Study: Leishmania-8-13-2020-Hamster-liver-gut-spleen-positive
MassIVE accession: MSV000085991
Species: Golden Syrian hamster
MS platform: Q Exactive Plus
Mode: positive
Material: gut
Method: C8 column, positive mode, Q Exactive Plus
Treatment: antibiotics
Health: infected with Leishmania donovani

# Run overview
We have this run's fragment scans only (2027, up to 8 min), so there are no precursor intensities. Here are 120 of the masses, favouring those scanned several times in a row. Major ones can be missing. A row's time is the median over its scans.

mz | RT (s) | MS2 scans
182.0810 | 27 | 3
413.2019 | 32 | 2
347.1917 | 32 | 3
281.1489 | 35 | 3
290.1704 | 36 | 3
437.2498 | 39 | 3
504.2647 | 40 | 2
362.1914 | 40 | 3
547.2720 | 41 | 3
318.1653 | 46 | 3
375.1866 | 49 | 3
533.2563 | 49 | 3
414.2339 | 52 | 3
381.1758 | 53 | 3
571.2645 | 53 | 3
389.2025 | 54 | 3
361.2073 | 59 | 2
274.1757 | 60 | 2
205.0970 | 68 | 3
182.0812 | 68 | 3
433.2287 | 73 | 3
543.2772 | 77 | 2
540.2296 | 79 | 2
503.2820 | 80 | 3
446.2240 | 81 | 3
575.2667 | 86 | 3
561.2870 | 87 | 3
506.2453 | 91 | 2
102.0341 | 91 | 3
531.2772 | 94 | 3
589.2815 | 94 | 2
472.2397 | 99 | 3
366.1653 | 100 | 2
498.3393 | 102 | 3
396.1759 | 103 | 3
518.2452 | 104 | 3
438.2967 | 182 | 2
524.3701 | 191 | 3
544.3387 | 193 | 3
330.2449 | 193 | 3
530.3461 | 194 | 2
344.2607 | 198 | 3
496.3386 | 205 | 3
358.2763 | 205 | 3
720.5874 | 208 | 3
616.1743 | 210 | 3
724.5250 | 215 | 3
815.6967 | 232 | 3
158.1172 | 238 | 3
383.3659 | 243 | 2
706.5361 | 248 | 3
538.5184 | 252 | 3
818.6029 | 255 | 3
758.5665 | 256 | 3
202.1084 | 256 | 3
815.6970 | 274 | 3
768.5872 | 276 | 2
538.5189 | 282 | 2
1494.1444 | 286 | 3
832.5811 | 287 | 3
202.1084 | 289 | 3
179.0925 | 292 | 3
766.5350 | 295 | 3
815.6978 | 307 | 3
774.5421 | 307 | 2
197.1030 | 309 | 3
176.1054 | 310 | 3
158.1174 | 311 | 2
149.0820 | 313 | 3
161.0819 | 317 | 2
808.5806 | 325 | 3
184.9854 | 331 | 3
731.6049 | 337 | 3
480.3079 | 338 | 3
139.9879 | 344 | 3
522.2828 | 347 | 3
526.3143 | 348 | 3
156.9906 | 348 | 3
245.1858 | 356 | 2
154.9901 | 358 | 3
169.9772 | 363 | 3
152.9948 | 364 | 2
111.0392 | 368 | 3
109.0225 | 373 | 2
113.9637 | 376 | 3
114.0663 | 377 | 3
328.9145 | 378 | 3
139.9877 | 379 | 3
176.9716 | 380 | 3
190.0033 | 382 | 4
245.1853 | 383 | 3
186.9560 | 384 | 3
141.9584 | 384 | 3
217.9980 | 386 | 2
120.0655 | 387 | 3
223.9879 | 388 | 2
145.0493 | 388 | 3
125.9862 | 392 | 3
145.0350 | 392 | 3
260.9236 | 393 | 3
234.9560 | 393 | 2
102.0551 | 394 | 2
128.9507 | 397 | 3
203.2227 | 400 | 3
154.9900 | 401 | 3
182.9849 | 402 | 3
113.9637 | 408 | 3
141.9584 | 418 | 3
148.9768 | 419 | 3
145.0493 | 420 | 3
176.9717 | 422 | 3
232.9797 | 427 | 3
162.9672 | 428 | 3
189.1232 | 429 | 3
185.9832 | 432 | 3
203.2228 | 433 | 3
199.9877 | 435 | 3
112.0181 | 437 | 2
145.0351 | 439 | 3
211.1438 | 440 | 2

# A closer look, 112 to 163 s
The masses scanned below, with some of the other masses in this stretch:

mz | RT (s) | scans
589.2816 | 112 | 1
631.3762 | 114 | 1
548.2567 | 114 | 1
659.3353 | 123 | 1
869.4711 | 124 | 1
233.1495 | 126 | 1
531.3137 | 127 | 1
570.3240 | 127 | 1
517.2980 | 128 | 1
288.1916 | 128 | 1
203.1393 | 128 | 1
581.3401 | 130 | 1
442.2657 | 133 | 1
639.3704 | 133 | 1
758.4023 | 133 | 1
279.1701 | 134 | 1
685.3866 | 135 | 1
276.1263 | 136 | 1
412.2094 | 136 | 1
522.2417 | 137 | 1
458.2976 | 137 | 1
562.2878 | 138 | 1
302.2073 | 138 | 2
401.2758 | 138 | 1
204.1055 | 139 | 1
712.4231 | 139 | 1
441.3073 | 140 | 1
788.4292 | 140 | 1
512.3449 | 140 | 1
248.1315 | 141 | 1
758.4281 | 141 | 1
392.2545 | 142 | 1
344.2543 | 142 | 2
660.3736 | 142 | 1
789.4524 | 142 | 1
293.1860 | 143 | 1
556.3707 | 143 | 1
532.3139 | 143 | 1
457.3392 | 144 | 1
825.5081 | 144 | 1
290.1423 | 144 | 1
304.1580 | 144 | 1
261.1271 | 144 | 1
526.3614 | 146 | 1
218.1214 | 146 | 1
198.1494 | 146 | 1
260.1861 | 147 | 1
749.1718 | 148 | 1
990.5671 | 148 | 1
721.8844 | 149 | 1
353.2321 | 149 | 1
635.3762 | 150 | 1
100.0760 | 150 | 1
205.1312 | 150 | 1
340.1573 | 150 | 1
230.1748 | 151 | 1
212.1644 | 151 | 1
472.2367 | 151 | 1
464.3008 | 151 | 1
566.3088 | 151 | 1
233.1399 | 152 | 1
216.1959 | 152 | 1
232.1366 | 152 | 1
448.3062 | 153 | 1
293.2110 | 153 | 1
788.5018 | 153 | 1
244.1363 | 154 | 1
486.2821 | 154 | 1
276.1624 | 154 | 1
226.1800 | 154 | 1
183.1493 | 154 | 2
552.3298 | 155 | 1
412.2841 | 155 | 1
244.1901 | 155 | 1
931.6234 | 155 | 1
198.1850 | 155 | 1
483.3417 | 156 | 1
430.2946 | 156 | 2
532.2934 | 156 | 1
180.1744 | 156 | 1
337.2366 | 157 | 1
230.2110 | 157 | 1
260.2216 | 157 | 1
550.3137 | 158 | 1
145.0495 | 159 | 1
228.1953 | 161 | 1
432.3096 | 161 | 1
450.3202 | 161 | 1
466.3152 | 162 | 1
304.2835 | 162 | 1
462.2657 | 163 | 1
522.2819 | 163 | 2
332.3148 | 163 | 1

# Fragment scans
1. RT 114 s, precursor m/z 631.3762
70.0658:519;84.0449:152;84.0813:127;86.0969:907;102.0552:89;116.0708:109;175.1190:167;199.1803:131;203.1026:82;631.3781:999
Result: Ion C27H51N8O9+, likely [M+H]+ of C27H50N8O9; structure open. (p = 0.87). Class: Polypeptides.
Peaks:
- 70.0658 C4H8N+
- 84.0449 C4H6NO+
- 84.0813 C5H10N+
- 86.0969 C5H12N+
- 102.0552 C4H8NO2+
- 116.0708 C5H10NO2+
- 175.1190 C6H15N4O2+
- 199.1803 C11H23N2O+
- 203.1026 C8H15N2O4+
- 631.3781 C27H51N8O9+ (precursor)

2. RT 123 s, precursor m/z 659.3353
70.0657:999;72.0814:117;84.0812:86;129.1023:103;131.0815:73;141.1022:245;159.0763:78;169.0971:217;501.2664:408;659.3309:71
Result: Ion C27H47N8O11+, likely [M+H]+ of C27H46N8O11; structure open. (p = 0.81). Class: Polypeptides.
Peaks:
- 70.0657 C4H8N+
- 72.0814 C4H10N+
- 84.0812 C5H10N+
- 129.1023 C6H13N2O+
- 131.0815 C5H11N2O2+
- 141.1022 C7H13N2O+
- 159.0763 C6H11N2O3+
- 169.0971 C8H13N2O2+
- 659.3309 C27H47N8O11+ (precursor)

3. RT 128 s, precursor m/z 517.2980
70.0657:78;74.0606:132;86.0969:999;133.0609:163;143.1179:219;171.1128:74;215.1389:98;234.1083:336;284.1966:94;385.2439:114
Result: Tentative composition C22H41N6O8+. (p = 0.73).
Peaks:
- 70.0657 C4H8N+
- 74.0606 C3H8NO+
- 86.0969 C5H12N+
- 133.0609 C4H9N2O3+
- 143.1179 C7H15N2O+
- 171.1128 C8H15N2O2+
- 215.1389 C10H19N2O3+
- 234.1083 C8H16N3O5+
- 385.2439 C18H33N4O5+

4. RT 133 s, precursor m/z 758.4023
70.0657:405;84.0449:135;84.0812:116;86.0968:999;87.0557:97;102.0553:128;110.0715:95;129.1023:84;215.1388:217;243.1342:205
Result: Ion C32H56N9O12+, likely [M+H]+ of C32H55N9O12; structure open. (p = 0.82).
Peaks:
- 70.0657 C4H8N+
- 84.0449 C4H6NO+
- 84.0812 C5H10N+
- 86.0968 C5H12N+
- 87.0557 C3H7N2O+
- 102.0553 C4H8NO2+
- 110.0715 C5H8N3+
- 129.1023 C6H13N2O+
- 215.1388 C10H19N2O3+
- 243.1342 C11H19N2O4+

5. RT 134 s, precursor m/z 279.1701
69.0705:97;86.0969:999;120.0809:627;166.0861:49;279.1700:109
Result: [M+H]+ of C15H22N2O3; a weak lead is H-Leu-Phe-OH, CC(C)CC(N)C(=O)NC(Cc1ccccc1)C(=O)O or something close to it. (p = 0.53).
Peaks:
- 69.0705 C5H9+
- 86.0969 C5H12N+
- 120.0809 C8H10N+
- 166.0861 C9H12NO2+
- 279.1700 C15H23N2O3+ (precursor)

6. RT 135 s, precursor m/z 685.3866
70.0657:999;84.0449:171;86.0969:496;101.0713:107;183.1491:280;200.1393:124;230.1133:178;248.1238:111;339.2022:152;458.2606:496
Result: Tentative composition C30H53N8O10+. (p = 0.70).
Peaks:
- 70.0657 C4H8N+
- 84.0449 C4H6NO+
- 86.0969 C5H12N+
- 101.0713 C4H9N2O+
- 183.1491 C10H19N2O+
- 200.1393 C9H18N3O2+
- 230.1133 C9H16N3O4+

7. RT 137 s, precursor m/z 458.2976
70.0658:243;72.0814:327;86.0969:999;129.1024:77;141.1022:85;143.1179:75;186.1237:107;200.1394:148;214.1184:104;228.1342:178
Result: Ion C21H40N5O6+, likely [M+H]+ of C21H39N5O6; structure open. (p = 0.85).
Peaks:
- 70.0658 C4H8N+
- 72.0814 C4H10N+
- 86.0969 C5H12N+
- 129.1024 C6H13N2O+
- 141.1022 C7H13N2O+
- 143.1179 C7H15N2O+
- 186.1237 C8H16N3O2+
- 200.1394 C9H18N3O2+
- 214.1184 C9H16N3O3+
- 228.1342 C10H18N3O3+

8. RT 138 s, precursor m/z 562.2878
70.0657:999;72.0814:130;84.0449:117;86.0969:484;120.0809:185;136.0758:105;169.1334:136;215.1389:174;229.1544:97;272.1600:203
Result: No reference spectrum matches. No confident formula. By mass alone: 120.0809 C8H10N+, 86.0969 C5H12N+, 84.0449 C4H6NO+, 72.0814 C4H10N+, 70.0657 C4H8N+. Often a marker: 120.0809 (phenylalanine immonium), 86.0969 (leucine or isoleucine immonium), 70.0657 (proline immonium); isomers are possible.

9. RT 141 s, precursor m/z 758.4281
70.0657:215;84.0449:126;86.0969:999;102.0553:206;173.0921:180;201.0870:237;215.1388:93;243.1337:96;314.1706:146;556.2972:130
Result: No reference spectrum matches. No confident formula. By mass alone: 173.0921 C7H13N2O3+, 102.0553 C4H8NO2+, 86.0969 C5H12N+, 84.0449 C4H6NO+, 70.0657 C4H8N+. Often a marker: 86.0969 (leucine or isoleucine immonium), 70.0657 (proline immonium); isomers are possible.

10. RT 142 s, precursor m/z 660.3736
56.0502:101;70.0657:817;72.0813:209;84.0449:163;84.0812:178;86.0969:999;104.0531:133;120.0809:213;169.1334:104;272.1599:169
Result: Tentative composition C32H50N7O8+. This spectrum alone may not be enough to confirm it. (p = 0.52).
Peaks:
- 56.0502 C3H6N+
- 70.0657 C4H8N+
- 72.0813 C4H10N+
- 84.0449 C4H6NO+
- 84.0812 C5H10N+
- 86.0969 C5H12N+
- 120.0809 C8H10N+
- 169.1334 C9H17N2O+
- 272.1599 C10H20N6O3+•

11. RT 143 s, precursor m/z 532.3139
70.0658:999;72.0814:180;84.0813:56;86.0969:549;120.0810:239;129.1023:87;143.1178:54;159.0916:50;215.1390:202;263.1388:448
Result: Ion C27H42N5O6+, likely [M+H]+ of C27H41N5O6; structure open. (p = 0.77). Class: Polypeptides.
Peaks:
- 70.0658 C4H8N+
- 72.0814 C4H10N+
- 84.0813 C5H10N+
- 86.0969 C5H12N+
- 120.0810 C8H10N+
- 129.1023 C6H13N2O+
- 143.1178 C7H15N2O+
- 159.0916 C10H11N2+
- 215.1390 C10H19N2O3+

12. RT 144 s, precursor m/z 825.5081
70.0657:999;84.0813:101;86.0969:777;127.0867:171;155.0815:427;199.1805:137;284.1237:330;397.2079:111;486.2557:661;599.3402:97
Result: Tentative composition C39H69N8O11+. (p = 0.77).
Peaks:
- 70.0657 C4H8N+
- 84.0813 C5H10N+
- 86.0969 C5H12N+
- 127.0867 C6H11N2O+
- 155.0815 C7H11N2O2+
- 199.1805 C11H23N2O+

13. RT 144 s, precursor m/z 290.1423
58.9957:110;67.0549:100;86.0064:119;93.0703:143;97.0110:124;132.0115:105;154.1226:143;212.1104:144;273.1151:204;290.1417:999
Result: Ion C13H24NO4S+, likely [M+H]+ of C13H23NO4S; structure open. (p = 0.99). Class: Carboxylic acids and derivatives.
Peaks:
- 58.9957 C2H3S+
- 67.0549 C5H7+
- 86.0064 C3H4NS+
- 93.0703 C7H9+
- 97.0110 C5H5S+
- 132.0115 C4H6NO2S+
- 154.1226 C9H16NO+
- 212.1104 C11H18NOS+ loss of C2H6O3
- 273.1151 C13H21O4S+ loss of NH3
- 290.1417 C13H24NO4S+ (precursor)
Ranked candidates for C13H23NO4S [M+H]+:
- COC(=O)CCCCCCCC1NC(C(=O)O)CS1 (in silico), p=0.19
- other, p=0.81

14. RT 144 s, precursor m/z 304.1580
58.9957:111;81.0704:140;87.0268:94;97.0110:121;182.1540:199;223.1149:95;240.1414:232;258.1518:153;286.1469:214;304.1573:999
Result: Ion C14H26NO4S+, likely [M+H]+ of C14H25NO4S; structure open. (p = 0.97).
Peaks:
- 58.9957 C2H3S+
- 81.0704 C6H9+
- 87.0268 C4H7S+
- 97.0110 C5H5S+
- 182.1540 C11H20NO+
- 223.1149 C13H19OS+
- 240.1414 C13H22NOS+ loss of CH2O2 + H2O
- 258.1518 C13H24NO2S+ loss of CH2O2
- 286.1469 C14H24NO3S+ loss of H2O
- 304.1573 C14H26NO4S+ (precursor)
Ranked candidates for C14H25NO4S [M+H]+:
- O=C(O)CCCCCCCCCC1NC(C(=O)O)CS1 (in silico), p=0.15
- other, p=0.85

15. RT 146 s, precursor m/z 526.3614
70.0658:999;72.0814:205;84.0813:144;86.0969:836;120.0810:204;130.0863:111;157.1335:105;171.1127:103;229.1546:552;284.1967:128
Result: Ion C26H48N5O6+, likely [M+H]+ of C26H47N5O6; structure open. (p = 0.89).
Peaks:
- 70.0658 C4H8N+
- 72.0814 C4H10N+
- 84.0813 C5H10N+
- 86.0969 C5H12N+
- 120.0810 C8H10N+
- 130.0863 C6H12NO2+
- 157.1335 C8H17N2O+
- 171.1127 C8H15N2O2+
- 229.1546 C11H21N2O3+
- 284.1967 C14H26N3O3+

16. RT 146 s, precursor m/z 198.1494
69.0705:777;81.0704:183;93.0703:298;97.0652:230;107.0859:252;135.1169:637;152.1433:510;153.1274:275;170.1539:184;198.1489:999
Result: Ion formula C11H20NO2+; adduct and structure open. (p = 1.00).
Peaks:
- 69.0705 C5H9+
- 81.0704 C6H9+
- 93.0703 C7H9+
- 97.0652 C6H9O+
- 107.0859 C8H11+ loss of C3H9NO2
- 135.1169 C10H15+ loss of CH5NO2
- 152.1433 C10H18N+ loss of CH2O2
- 153.1274 C10H17O+ loss of CH3NO
- 170.1539 C10H20NO+ loss of CO
- 198.1489 C11H20NO2+ (precursor)
Ranked candidates for C11H19NO2 [M+H]+:
- azacyclododecane-2,12-dione, O=C1CCCCCCCCCC(=O)N1, p=0.11
- other, p=0.89

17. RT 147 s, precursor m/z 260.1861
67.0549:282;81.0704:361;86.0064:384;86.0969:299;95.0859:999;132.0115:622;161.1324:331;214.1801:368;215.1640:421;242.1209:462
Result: Tentative composition C13H26NO4+. This scan alone may not settle the call. (p = 0.83).
Peaks:
- 67.0549 C5H7+
- 81.0704 C6H9+
- 95.0859 C7H11+
- 161.1324 C12H17+
- 214.1801 C12H24NO2+ loss of CH2O2
- 215.1640 C12H23O3+ loss of CH3NO

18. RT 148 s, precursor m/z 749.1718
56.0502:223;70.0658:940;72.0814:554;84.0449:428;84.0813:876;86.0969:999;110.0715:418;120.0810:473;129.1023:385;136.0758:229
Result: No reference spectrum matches. No confident formula. By mass alone: 120.0810 C8H10N+, 110.0715 C5H8N3+, 86.0969 C5H12N+, 84.0813 C5H10N+, 84.0449 C4H6NO+, 72.0814 C4H10N+, 70.0658 C4H8N+, 56.0502 C3H6N+. Often a marker: 120.0810 (phenylalanine immonium), 110.0715 (histidine immonium), 86.0969 (leucine or isoleucine immonium); isomers are possible.

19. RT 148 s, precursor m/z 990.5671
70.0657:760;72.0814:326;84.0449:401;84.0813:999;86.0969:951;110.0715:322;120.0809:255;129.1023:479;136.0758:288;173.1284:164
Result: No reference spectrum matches. No confident formula. By mass alone: 120.0809 C8H10N+, 110.0715 C5H8N3+, 86.0969 C5H12N+, 84.0813 C5H10N+, 84.0449 C4H6NO+, 72.0814 C4H10N+, 70.0657 C4H8N+. Often a marker: 120.0809 (phenylalanine immonium), 110.0715 (histidine immonium), 86.0969 (leucine or isoleucine immonium); isomers are possible.

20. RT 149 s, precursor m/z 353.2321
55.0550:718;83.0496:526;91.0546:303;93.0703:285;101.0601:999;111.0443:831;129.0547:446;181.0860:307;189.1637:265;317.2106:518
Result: Ion formula C20H33O5+; adduct and structure open. (p = 1.00).
Peaks:
- 55.0550 C4H7+
- 83.0496 C5H7O+
- 91.0546 C7H7+
- 93.0703 C7H9+
- 101.0601 C5H9O2+
- 111.0443 C6H7O2+
- 129.0547 C6H9O3+
- 181.0860 C10H13O3+
- 189.1637 C14H21+
- 317.2106 C20H29O3+ loss of 2 H2O

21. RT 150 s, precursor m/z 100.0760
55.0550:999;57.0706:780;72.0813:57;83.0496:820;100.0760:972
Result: Ion formula C5H10NO+; adduct and structure open. (p = 1.00).
Peaks:
- 55.0550 C4H7+ loss of CH3NO
- 57.0706 C4H9+ loss of HNCO
- 72.0813 C4H10N+ loss of CO
- 83.0496 C5H7O+ loss of NH3
- 100.0760 C5H10NO+ (precursor)

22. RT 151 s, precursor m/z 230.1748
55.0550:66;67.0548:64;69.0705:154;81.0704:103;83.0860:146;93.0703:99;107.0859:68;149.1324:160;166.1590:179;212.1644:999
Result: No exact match. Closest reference: a known compound, CCCC(C)CC(CN)CC(=O)O ([M+H]+ 188.1645), shifted by +42.0106 (+C2H2O). That gives C12H23NO3 ([M+H]+). Treat the relationship as a lead only.
Peaks:
- 55.0550 C4H7+
- 67.0548 C5H7+
- 69.0705 C5H9+
- 81.0704 C6H9+
- 83.0860 C6H11+
- 93.0703 C7H9+
- 107.0859 C8H11+
- 212.1644 C12H22NO2+ loss of H2O

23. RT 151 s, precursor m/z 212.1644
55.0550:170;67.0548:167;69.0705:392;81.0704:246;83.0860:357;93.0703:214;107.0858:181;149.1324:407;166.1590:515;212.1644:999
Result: Appears at about the same time as scan 22, and together they fit one molecule, C12H23NO3, as [M+H]+ there and [M+H-H2O]+ here. So this ion is probably C12H22NO2+.
Peaks:
- 55.0550 C4H7+
- 67.0548 C5H7+
- 69.0705 C5H9+
- 81.0704 C6H9+
- 83.0860 C6H11+
- 93.0703 C7H9+
- 107.0858 C8H11+
- 149.1324 C11H17+ loss of CH5NO2
- 166.1590 C11H20N+ loss of CH2O2
- 212.1644 C12H22NO2+ (precursor)

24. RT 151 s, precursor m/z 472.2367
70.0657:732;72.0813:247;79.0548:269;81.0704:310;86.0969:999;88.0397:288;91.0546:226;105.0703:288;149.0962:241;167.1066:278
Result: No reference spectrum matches. Ranked ion formulas (unconfirmed): C19H38NO12+ 0.52. Under C19H38NO12+: fragments: 167.1066 C10H15O2+, 149.0962 C10H13O+, 105.0703 C8H9+, 91.0546 C7H7+, 81.0704 C6H9+, 79.0548 C6H7+.

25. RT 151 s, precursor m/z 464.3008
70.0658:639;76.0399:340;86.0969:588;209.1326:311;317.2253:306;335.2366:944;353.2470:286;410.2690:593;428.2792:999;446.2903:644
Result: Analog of glycocholic acid (CC(CCC(=O)NCC(=O)O)C1CCC2C3C(O)CC4CC(O)CCC4(C)C3CC(O)C12C); mass difference -2.0157, -H2. Ion C26H42NO6+, neutral C26H41NO6. The scaffold is a hypothesis.
Peaks:
- 76.0399 C2H6NO2+
- 209.1326 C16H17+
- 335.2366 C24H31O+
- 410.2690 C26H36NO3+ loss of 3 H2O
- 428.2792 C26H38NO4+ loss of 2 H2O
- 446.2903 C26H40NO5+ loss of H2O

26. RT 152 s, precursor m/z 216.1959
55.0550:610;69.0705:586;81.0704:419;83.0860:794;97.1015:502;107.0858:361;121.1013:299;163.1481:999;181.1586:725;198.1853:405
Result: Ion formula C12H26NO2+; adduct and structure open. (p = 1.00).
Peaks:
- 55.0550 C4H7+
- 69.0705 C5H9+
- 81.0704 C6H9+
- 83.0860 C6H11+
- 97.1015 C7H13+
- 107.0858 C8H11+
- 121.1013 C9H13+
- 163.1481 C12H19+ loss of 2 H2O + NH3
- 181.1586 C12H21O+ loss of H2O + NH3
- 198.1853 C12H24NO+ loss of H2O

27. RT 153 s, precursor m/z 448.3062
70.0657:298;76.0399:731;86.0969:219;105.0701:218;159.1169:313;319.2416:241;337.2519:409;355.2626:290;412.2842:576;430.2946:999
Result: Ion formula C26H42NO5+; adduct and structure open. (p = 1.00). Class: Steroids and steroid derivatives.
Peaks:
- 70.0657 C4H8N+
- 76.0399 C2H6NO2+
- 86.0969 C5H12N+
- 105.0701 C8H9+
- 159.1169 C12H15+
- 319.2416 C24H31+
- 337.2519 C24H33O+
- 355.2626 C24H35O2+ loss of C2H7NO3
- 412.2842 C26H38NO3+ loss of 2 H2O
- 430.2946 C26H40NO4+ loss of H2O

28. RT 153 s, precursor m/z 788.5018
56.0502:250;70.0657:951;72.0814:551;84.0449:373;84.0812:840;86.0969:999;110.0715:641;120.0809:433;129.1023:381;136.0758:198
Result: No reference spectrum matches. No confident formula. By mass alone: 120.0809 C8H10N+, 110.0715 C5H8N3+, 86.0969 C5H12N+, 84.0812 C5H10N+, 84.0449 C4H6NO+, 72.0814 C4H10N+, 70.0657 C4H8N+, 56.0502 C3H6N+. Often a marker: 120.0809 (phenylalanine immonium), 110.0715 (histidine immonium), 84.0812 (lysine or pipecolate immonium); isomers are possible.

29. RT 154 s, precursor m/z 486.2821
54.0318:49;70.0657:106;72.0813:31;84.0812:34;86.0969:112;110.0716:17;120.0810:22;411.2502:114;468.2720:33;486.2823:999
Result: Ion C26H41NNaO6+, likely [M+Na]+ of C26H41NO6; structure open. This ion alone may not settle the call. (p = 0.72).
Peaks:
- 54.0318 CH5NNa+
- 70.0657 C4H8N+
- 72.0813 C4H10N+
- 84.0812 C5H10N+
- 86.0969 C5H12N+
- 120.0810 C8H10N+
- 411.2502 C24H36NaO4+ loss of C2H5NO2
- 468.2720 C26H39NNaO5+ loss of H2O
- 486.2823 C26H41NNaO6+ (precursor)

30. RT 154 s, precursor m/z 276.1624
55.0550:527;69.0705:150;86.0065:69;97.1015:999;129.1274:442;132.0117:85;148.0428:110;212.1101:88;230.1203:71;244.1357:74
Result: Ion C13H26NO3S+, likely [M+H]+ of C13H25NO3S; structure open. (p = 0.88).
Peaks:
- 55.0550 C4H7+
- 69.0705 C5H9+
- 86.0065 C3H4NS+
- 97.1015 C7H13+
- 129.1274 C8H17O+
- 132.0117 C4H6NO2S+
- 148.0428 C5H10NO2S+
- 212.1101 C11H18NOS+

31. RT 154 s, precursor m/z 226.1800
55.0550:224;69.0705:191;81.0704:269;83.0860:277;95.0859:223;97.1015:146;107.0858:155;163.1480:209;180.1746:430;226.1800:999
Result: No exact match. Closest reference: FA 13:1;O2 ([M+H-H2O]+ 227.1642), shifted by -0.9840 (+HN -O). Ion formula C13H24NO2+. Probably O replaced by NH (such as acid to amide); the site is not known. Treat the relationship as a lead only.
Peaks:
- 55.0550 C4H7+
- 69.0705 C5H9+
- 81.0704 C6H9+
- 83.0860 C6H11+
- 95.0859 C7H11+
- 97.1015 C7H13+
- 107.0858 C8H11+
- 163.1480 C12H19+ loss of CH5NO2
- 180.1746 C12H22N+ loss of CH2O2
- 226.1800 C13H24NO2+ (precursor)

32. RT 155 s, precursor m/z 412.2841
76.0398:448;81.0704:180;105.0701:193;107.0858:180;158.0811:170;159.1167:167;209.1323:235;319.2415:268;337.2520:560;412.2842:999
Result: Ion formula C26H38NO3+; adduct and structure open. (p = 0.99). Class: Steroids and steroid derivatives.
Peaks:
- 76.0398 C2H6NO2+
- 81.0704 C6H9+
- 105.0701 C8H9+
- 107.0858 C8H11+
- 158.0811 C7H12NO3+
- 159.1167 C12H15+
- 209.1323 C16H17+
- 319.2415 C24H31+ loss of C2H7NO3
- 337.2520 C24H33O+ loss of C2H5NO2
- 412.2842 C26H38NO3+ (precursor)

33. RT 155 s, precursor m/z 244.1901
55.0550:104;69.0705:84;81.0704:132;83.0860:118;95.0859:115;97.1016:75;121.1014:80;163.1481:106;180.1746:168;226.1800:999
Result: Ion C13H26NO3+, likely [M+H]+ of C13H25NO3; structure open. (p = 0.98).
Peaks:
- 55.0550 C4H7+
- 69.0705 C5H9+
- 81.0704 C6H9+
- 83.0860 C6H11+
- 95.0859 C7H11+
- 97.1016 C7H13+
- 121.1014 C9H13+
- 163.1481 C12H19+
- 180.1746 C12H22N+ loss of CH2O2 + H2O
- 226.1800 C13H24NO2+ loss of H2O
Ranked candidates for C13H25NO3 [M+H]+:
- 13-amino-13-oxotridecanoic acid, NC(=O)CCCCCCCCCCCC(=O)O (in silico), p=0.21
- other, p=0.79

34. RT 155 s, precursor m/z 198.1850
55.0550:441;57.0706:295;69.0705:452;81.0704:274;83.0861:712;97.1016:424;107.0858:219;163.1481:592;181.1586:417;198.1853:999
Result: Ion formula C12H24NO+; adduct and structure open. (p = 1.00). Class: Fatty Acyls.
Peaks:
- 55.0550 C4H7+
- 57.0706 C4H9+
- 69.0705 C5H9+
- 81.0704 C6H9+
- 83.0861 C6H11+
- 97.1016 C7H13+
- 107.0858 C8H11+
- 163.1481 C12H19+ loss of H2O + NH3
- 181.1586 C12H21O+ loss of NH3
- 198.1853 C12H24NO+ (precursor)

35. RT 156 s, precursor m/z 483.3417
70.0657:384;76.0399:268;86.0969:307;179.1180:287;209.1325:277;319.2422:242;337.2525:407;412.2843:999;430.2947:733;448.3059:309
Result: Tentatively glycocholic acid, CC(CCC(=O)NCC(=O)O)C1CCC2C3C(O)CC4CC(O)CCC4(C)C3CC(O)C12C (C26H43NO6, [M+NH4]+). (p = 0.66). Class: Steroids and steroid derivatives.
Peaks:
- 70.0657 C4H8N+
- 76.0399 C2H6NO2+
- 86.0969 C5H12N+
- 179.1180 C10H15N2O+
- 209.1325 C16H17+
- 319.2422 C24H31+
- 337.2525 C24H33O+
- 412.2843 C26H38NO3+
- 430.2947 C26H40NO4+ loss of 2 H2O + NH3
- 448.3059 C26H42NO5+ loss of H2O + NH3
Ranked candidates for C26H43NO6 [M+NH4]+:
- glycocholic acid, CC(CCC(=O)NCC(=O)O)C1CCC2C3C(O)CC4CC(O)CCC4(C)C3CC(O)C12C, p=0.66
- glycohyocholic acid, CC(CCC(=O)NCC(=O)O)C1CCC2C3C(O)C(O)C4CC(O)CCC4(C)C3CCC12C, p=0.06
- CC(CCC(=O)NCC(=O)O)C1CCC2C3(O)CCC4CC(O)CCC4(C)C3CC(O)C12C, p=0.03
- other, p=0.25

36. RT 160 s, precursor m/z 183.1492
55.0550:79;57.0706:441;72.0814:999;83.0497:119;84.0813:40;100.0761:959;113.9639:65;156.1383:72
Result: Ion formula C10H19N2O+; adduct and structure open. (p = 1.00).
Peaks:
- 55.0550 C4H7+
- 57.0706 C4H9+
- 72.0814 C4H10N+
- 83.0497 C5H7O+
- 100.0761 C5H10NO+ loss of C5H9N
- 156.1383 C9H18NO+ loss of HCN

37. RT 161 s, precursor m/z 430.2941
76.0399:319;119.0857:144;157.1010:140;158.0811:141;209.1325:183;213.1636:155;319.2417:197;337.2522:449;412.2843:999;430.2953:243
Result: Appears at about the same time as scan 35, and together they fit one molecule, C26H43NO6, as [M+NH4]+ there and [M+H-2H2O]+ here. The ion is then C26H40NO4+.
Peaks:
- 76.0399 C2H6NO2+
- 119.0857 C9H11+
- 157.1010 C12H13+
- 158.0811 C7H12NO3+
- 209.1325 C16H17+
- 213.1636 C16H21+
- 319.2417 C24H31+
- 337.2522 C24H33O+ loss of C2H7NO3
- 412.2843 C26H38NO3+ loss of H2O
- 430.2953 C26H40NO4+ (precursor)

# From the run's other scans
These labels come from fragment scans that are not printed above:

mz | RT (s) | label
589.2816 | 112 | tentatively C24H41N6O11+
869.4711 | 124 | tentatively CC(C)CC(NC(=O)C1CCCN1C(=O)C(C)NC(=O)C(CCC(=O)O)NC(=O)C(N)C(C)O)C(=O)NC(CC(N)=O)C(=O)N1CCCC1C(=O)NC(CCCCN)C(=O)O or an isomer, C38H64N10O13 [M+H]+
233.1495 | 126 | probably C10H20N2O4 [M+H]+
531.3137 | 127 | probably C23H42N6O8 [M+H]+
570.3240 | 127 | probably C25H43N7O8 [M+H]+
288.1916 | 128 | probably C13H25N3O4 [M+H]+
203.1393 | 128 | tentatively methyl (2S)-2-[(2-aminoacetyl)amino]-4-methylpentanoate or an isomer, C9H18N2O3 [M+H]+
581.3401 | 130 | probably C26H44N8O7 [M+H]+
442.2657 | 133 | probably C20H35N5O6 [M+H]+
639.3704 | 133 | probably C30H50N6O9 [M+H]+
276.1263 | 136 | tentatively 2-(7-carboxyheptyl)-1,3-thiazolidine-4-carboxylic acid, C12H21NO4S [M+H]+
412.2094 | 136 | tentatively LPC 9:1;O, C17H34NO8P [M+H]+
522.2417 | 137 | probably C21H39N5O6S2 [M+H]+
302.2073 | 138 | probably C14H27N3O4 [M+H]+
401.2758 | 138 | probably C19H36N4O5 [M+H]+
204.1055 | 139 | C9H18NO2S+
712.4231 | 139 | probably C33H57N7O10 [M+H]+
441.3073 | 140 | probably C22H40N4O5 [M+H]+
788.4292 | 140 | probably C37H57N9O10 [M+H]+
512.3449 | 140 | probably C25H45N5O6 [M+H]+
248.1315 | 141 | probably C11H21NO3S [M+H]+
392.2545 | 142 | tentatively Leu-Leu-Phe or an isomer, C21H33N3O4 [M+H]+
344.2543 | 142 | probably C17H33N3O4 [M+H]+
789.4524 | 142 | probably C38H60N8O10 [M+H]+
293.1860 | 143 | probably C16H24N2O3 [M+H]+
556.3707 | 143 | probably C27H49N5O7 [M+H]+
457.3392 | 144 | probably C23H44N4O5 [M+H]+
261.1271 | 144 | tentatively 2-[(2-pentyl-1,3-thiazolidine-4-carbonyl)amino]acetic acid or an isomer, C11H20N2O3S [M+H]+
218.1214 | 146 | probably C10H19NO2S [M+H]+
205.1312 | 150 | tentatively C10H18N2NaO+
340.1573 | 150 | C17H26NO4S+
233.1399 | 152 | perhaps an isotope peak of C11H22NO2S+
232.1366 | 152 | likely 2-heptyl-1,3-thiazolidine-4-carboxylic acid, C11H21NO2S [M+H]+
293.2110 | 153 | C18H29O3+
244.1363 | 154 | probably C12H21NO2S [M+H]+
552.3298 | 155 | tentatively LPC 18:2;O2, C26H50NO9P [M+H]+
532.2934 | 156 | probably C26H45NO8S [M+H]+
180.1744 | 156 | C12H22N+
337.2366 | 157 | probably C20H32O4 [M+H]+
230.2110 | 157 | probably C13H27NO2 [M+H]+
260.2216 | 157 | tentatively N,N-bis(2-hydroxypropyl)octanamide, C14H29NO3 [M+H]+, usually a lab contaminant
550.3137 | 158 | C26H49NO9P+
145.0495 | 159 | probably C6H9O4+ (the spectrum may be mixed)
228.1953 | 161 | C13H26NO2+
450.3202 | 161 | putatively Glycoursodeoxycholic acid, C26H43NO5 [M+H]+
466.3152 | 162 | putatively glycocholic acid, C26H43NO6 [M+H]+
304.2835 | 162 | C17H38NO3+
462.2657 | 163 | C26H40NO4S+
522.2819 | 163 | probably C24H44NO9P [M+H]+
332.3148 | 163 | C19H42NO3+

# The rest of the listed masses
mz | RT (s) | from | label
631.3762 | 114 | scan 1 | probably C27H50N8O9 [M+H]+
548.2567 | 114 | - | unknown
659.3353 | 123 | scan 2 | probably C27H46N8O11 [M+H]+
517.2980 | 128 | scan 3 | tentatively C22H41N6O8+
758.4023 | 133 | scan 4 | probably C32H55N9O12 [M+H]+
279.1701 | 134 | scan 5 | tentatively H-Leu-Phe-OH or an isomer, C15H22N2O3 [M+H]+
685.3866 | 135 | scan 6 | tentatively C30H53N8O10+
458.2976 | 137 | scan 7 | probably C21H39N5O6 [M+H]+
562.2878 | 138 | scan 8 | unknown
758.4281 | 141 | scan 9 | unknown
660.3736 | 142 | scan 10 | tentatively C32H50N7O8+
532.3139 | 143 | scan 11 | probably C27H41N5O6 [M+H]+
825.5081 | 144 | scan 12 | tentatively C39H69N8O11+
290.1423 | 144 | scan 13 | probably C13H23NO4S [M+H]+
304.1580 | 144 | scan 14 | probably C14H25NO4S [M+H]+
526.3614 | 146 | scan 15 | probably C26H47N5O6 [M+H]+
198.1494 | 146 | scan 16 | C11H20NO2+
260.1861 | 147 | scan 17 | tentatively C13H26NO4+
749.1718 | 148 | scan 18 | unknown
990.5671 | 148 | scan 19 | unknown
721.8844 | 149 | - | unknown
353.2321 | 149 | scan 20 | C20H33O5+
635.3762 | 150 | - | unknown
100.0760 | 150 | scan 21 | C5H10NO+
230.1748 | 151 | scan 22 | probably C12H23NO3 [M+H]+
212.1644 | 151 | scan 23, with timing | probably [M+H-H2O]+ of the molecule that gives 230.1748 (C12H23NO3)
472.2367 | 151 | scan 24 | unknown
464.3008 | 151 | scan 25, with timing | probably [M+H]+ of the molecule that gives 486.2821 (C26H41NO6)
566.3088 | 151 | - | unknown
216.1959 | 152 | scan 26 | C12H26NO2+
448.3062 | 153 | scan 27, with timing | probably [M+H-H2O]+ of the molecule that gives 483.3417 (tentatively glycocholic acid)
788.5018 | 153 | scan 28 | unknown
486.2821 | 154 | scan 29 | probably C26H41NO6 [M+Na]+
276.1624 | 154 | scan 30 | probably C13H25NO3S [M+H]+
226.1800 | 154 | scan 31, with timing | probably [M+H-H2O]+ of the molecule that gives 244.1901 (C13H25NO3)
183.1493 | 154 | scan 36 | C10H19N2O+
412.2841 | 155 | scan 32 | C26H38NO3+
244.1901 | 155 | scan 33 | probably C13H25NO3 [M+H]+
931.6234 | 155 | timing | probably [2M+H]+ of the molecule that gives 483.3417 (tentatively glycocholic acid)
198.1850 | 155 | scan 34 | C12H24NO+
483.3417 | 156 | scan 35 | tentatively glycocholic acid, C26H43NO6 [M+NH4]+
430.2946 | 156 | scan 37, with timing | probably [M+H-2H2O]+ of the molecule that gives 483.3417 (tentatively glycocholic acid)
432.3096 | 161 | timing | probably [M+H-H2O]+ of the molecule that gives 450.3202 (putatively Glycoursodeoxycholic acid)

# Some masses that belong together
- At 151 s, 2 masses probably come from one molecule, C12H23NO3: 230.1748 [M+H]+ and 212.1644 [M+H-H2O]+.
- At 154 s, 2 masses probably come from one molecule, C26H41NO6: 486.2821 [M+Na]+ and 464.3008 [M+H]+.
- At 155 s, 2 masses probably come from one molecule, C13H25NO3: 244.1901 [M+H]+ and 226.1800 [M+H-H2O]+.
- At 156 s, 4 masses probably come from one molecule, tentatively glycocholic acid (C26H43NO6): 483.3417 [M+NH4]+, 448.3062 [M+H-H2O]+, 430.2946 [M+H-2H2O]+ and 931.6234 [2M+H]+.
- At 161 s, 2 masses probably come from one molecule, putatively Glycoursodeoxycholic acid (C26H43NO5): 450.3202 [M+H]+ and 432.3096 [M+H-H2O]+.